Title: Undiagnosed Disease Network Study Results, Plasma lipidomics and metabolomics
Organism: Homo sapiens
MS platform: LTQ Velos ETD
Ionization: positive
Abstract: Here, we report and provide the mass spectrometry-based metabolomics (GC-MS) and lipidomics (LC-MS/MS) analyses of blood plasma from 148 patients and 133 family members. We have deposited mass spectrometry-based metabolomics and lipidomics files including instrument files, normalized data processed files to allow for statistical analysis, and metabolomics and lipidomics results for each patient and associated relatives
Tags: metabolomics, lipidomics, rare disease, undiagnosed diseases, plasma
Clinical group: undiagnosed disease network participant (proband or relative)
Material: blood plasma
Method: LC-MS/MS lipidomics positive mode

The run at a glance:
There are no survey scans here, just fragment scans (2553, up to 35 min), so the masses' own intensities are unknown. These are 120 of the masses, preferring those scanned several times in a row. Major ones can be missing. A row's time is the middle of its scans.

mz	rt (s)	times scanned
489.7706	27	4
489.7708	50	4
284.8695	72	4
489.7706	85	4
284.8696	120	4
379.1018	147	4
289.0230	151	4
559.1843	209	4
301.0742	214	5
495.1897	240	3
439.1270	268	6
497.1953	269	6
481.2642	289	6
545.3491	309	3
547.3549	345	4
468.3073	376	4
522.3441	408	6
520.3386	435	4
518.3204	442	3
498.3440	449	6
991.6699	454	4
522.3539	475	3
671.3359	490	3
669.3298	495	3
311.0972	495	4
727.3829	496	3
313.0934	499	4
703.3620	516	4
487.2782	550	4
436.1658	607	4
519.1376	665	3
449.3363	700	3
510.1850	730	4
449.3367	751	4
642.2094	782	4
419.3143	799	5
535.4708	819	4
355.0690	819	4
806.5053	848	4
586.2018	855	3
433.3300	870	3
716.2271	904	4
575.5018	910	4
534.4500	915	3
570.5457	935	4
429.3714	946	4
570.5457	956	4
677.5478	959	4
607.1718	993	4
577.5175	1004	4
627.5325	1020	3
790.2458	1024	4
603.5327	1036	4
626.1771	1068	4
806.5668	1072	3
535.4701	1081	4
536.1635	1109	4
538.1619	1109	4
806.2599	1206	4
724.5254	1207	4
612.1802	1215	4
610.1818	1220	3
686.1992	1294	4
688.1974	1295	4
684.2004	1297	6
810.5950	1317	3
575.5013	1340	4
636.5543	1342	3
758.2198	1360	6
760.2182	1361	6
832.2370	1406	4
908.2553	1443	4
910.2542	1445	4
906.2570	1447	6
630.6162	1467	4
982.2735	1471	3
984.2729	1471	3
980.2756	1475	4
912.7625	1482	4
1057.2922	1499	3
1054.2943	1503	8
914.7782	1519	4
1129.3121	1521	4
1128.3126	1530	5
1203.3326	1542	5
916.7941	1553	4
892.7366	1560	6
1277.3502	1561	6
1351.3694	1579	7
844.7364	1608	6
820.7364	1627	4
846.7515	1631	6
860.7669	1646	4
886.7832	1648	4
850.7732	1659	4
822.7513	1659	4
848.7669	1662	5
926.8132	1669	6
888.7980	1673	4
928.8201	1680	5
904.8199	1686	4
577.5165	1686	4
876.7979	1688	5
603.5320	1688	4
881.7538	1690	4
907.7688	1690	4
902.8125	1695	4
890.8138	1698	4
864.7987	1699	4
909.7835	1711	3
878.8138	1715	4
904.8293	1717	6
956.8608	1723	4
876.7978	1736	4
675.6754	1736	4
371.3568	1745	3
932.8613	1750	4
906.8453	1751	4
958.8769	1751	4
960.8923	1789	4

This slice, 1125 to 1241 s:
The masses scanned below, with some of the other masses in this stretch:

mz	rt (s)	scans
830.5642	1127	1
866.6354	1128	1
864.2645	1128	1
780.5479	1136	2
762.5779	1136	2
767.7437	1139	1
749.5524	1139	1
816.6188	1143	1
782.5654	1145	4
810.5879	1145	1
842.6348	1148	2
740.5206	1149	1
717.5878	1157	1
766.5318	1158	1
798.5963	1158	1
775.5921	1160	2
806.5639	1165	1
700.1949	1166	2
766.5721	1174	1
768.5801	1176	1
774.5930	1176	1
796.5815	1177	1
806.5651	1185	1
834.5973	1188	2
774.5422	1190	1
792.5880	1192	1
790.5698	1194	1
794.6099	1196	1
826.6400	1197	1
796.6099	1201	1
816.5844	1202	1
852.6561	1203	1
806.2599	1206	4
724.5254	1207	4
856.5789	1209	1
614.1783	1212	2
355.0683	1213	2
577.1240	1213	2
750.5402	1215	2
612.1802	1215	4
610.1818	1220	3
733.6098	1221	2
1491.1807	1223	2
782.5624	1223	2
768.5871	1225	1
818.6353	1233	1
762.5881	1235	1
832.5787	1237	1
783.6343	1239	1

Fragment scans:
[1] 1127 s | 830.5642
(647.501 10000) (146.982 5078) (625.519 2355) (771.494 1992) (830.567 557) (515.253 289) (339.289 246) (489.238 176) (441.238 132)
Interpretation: Likely formula C46H82NO8P ([M+Na]+, ion C46H82NNaO8P+). (p = 0.78). Likely class: Glycerophospholipids.
Peak assignments: 830.567 C46H82NNaO8P+ precursor | 771.494 C43H73NaO8P+ | 625.519 C41H69O4+ | 146.982 C2H5NaO4P+

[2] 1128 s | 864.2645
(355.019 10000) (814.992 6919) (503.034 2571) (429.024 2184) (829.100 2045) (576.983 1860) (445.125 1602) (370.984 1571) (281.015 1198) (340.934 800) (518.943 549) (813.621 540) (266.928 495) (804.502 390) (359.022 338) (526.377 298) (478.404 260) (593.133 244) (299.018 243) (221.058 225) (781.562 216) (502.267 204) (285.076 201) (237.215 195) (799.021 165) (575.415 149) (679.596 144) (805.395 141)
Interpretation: Reads as siloxane background ion. This scan alone may not settle the call. (p = 0.93)

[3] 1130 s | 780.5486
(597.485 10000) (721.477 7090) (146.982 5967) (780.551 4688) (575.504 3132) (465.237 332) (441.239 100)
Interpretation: Likely formula C42H80NO8P ([M+Na]+, ion C42H80NNaO8P+). (p = 0.83). Likely class: Glycerophospholipids.
Peak assignments: 780.551 C42H80NNaO8P+ precursor | 721.477 C39H71NaO8P+ | 575.504 C37H67O4+ | 146.982 C2H5NaO4P+

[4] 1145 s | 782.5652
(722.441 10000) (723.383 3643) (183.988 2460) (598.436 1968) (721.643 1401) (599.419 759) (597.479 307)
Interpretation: Best ion formula, uncertain: C44H81NO8P+. This scan alone may not settle the call. Much of the strong signal is not assigned to this ion.

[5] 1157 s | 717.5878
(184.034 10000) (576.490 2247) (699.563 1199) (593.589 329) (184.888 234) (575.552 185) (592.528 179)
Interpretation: The ion is C40H82N2O6P+. This scan alone may not settle the call. Much of the strong signal is not assigned to this ion.

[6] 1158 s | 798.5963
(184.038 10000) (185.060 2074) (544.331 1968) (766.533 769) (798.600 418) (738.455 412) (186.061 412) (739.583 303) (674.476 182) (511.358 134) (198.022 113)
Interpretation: Best ion formula, uncertain: C45H85NO8P+. This scan alone may not settle the call.

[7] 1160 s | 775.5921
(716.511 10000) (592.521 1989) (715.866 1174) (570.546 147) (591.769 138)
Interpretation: Best ion formula, uncertain: C42H84N2O8P+. This scan alone may not settle the call.

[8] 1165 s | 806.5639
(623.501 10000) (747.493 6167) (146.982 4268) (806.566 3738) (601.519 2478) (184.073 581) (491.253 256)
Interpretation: Likely the lipid PC 36:3 (C44H82NO8P, [M+Na]+). (p = 0.84).
Peak assignments: 806.566 C44H82NNaO8P+ precursor | 747.493 C41H73NaO8P+ | 601.519 C39H69O4+ | 146.982 C2H5NaO4P+

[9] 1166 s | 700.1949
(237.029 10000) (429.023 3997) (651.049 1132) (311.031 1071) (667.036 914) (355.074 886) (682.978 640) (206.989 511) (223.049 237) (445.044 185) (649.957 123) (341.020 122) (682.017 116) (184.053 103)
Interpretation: Reads as siloxane background ion. This scan alone may not settle the call. (p = 0.93)

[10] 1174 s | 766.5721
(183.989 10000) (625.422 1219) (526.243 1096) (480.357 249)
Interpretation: Best ion formula, uncertain: C44H81NO7P+. This scan alone may not settle the call.

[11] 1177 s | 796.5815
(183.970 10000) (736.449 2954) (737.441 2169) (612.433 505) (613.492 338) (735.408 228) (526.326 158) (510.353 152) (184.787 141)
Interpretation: Best ion formula, uncertain: C45H83NO8P+. This scan alone may not settle the call. Much of the strong signal is not assigned to this ion.

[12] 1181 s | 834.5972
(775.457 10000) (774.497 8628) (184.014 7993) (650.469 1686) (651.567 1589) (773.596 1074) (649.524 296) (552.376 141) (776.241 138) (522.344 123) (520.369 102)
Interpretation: Best ion formula, uncertain: C48H85NO8P+. This scan alone may not settle the call. Much of the strong signal is not assigned to this ion.

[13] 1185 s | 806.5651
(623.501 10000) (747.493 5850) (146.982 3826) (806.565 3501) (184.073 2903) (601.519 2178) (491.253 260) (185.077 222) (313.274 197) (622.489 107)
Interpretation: Likely the lipid PC 36:3 (C44H82NO8P, [M+Na]+). (p = 0.84).
Peak assignments: 806.565 C44H82NNaO8P+ precursor | 747.493 C41H73NaO8P+ | 601.519 C39H69O4+ | 146.982 C2H5NaO4P+

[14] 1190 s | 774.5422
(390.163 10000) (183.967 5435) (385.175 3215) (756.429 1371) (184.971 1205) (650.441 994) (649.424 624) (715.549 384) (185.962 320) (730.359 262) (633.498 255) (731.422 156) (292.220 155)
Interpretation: Best ion formula, uncertain: C45H77NO7P+. This scan alone may not settle the call.

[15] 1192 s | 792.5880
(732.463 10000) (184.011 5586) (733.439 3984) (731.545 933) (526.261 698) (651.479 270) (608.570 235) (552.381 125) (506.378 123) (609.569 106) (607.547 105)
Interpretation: Best ion formula, uncertain: C46H83NO7P+. Much of the strong signal is not assigned to this ion.

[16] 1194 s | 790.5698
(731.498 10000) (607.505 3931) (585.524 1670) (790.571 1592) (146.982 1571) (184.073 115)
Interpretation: Likely formula C44H82NO7P ([M+Na]+, ion C44H82NNaO7P+). (p = 0.77). Likely class: Glycerophospholipids.
Peak assignments: 790.571 C44H82NNaO7P+ precursor | 731.498 C41H73NaO7P+ | 585.524 C39H69O3+ | 146.982 C2H5NaO4P+

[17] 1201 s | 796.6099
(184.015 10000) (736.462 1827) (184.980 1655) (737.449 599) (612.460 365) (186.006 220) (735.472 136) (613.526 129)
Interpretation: Tentatively the lipid PC O-38:5 (C46H84NO7P, [M+H]+). What was isolated is the M+2 isotope of that ion. (p = 0.56)

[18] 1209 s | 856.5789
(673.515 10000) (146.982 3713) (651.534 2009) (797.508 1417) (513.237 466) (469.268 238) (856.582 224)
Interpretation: Tentatively the lipid PC 40:6 (C48H84NO8P, [M+Na]+). (p = 0.61).
Peak assignments: 856.582 C48H84NNaO8P+ precursor | 797.508 C45H75NaO8P+ | 651.534 C43H71O4+ | 513.237 C27H39NaO6P+ | 146.982 C2H5NaO4P+

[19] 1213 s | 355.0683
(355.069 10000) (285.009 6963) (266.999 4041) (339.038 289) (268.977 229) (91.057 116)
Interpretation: Reads as siloxane background ion. (p = 0.95)

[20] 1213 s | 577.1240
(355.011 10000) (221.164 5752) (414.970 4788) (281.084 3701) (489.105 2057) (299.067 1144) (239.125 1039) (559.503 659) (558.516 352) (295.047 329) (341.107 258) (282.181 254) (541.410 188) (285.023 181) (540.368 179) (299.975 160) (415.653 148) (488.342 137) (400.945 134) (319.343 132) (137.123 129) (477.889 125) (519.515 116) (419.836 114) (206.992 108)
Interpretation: Reads as siloxane background ion. This scan alone may not settle the call. (p = 0.93)

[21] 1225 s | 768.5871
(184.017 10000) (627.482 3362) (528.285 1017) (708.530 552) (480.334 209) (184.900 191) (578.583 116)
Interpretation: Best ion formula, uncertain: C44H83NO7P+.

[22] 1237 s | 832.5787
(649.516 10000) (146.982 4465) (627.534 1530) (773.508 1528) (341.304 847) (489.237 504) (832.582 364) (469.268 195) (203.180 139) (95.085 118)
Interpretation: Tentatively the lipid PC 38:4 (C46H84NO8P, [M+Na]+). (p = 0.50).
Peak assignments: 832.582 C46H84NNaO8P+ precursor | 773.508 C43H75NaO8P+ | 489.237 C25H39NaO6P+ | 341.304 C21H41O3+ | 146.982 C2H5NaO4P+

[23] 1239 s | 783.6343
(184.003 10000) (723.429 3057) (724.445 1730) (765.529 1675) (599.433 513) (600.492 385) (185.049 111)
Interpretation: The ion is C45H88N2O6P+. This scan alone may not settle the call.

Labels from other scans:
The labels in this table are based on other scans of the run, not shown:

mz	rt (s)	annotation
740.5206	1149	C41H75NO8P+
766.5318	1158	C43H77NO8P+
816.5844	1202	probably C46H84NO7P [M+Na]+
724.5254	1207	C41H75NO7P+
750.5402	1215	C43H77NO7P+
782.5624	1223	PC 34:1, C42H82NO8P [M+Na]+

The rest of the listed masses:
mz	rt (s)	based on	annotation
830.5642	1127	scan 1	probably C46H82NO8P [M+Na]+
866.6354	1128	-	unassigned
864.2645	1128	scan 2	probably a siloxane background ion
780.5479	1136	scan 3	probably C42H80NO8P [M+Na]+
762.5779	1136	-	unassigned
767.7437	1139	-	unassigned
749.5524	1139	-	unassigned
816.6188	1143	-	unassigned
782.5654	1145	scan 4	tentatively C44H81NO8P+ (the spectrum may be mixed)
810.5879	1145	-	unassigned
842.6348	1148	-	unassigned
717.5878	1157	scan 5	probably C40H82N2O6P+ (the spectrum may be mixed)
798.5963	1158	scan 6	tentatively C45H85NO8P+
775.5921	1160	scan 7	tentatively C42H84N2O8P+
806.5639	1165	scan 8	likely PC 36:3, C44H82NO8P [M+Na]+
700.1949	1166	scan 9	probably a siloxane background ion
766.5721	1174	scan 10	tentatively C44H81NO7P+
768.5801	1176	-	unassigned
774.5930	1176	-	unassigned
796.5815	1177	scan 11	tentatively C45H83NO8P+ (the spectrum may be mixed)
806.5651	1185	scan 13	likely PC 36:3, C44H82NO8P [M+Na]+
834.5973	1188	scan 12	tentatively C48H85NO8P+ (the spectrum may be mixed)
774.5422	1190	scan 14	tentatively C45H77NO7P+
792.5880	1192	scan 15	tentatively C46H83NO7P+ (the spectrum may be mixed)
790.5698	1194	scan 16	probably C44H82NO7P [M+Na]+
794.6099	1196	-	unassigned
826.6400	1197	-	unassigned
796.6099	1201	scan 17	perhaps an isotope peak of C46H85NO7P+
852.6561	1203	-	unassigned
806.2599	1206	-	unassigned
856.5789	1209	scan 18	tentatively PC 40:6, C48H84NO8P [M+Na]+
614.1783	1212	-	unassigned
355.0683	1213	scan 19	probably a siloxane background ion
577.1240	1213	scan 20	probably a siloxane background ion
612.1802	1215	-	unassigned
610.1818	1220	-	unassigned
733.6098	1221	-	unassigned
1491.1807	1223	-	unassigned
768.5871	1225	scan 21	tentatively C44H83NO7P+
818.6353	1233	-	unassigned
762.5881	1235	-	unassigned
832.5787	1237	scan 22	tentatively PC 38:4, C46H84NO8P [M+Na]+
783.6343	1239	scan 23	probably C45H88N2O6P+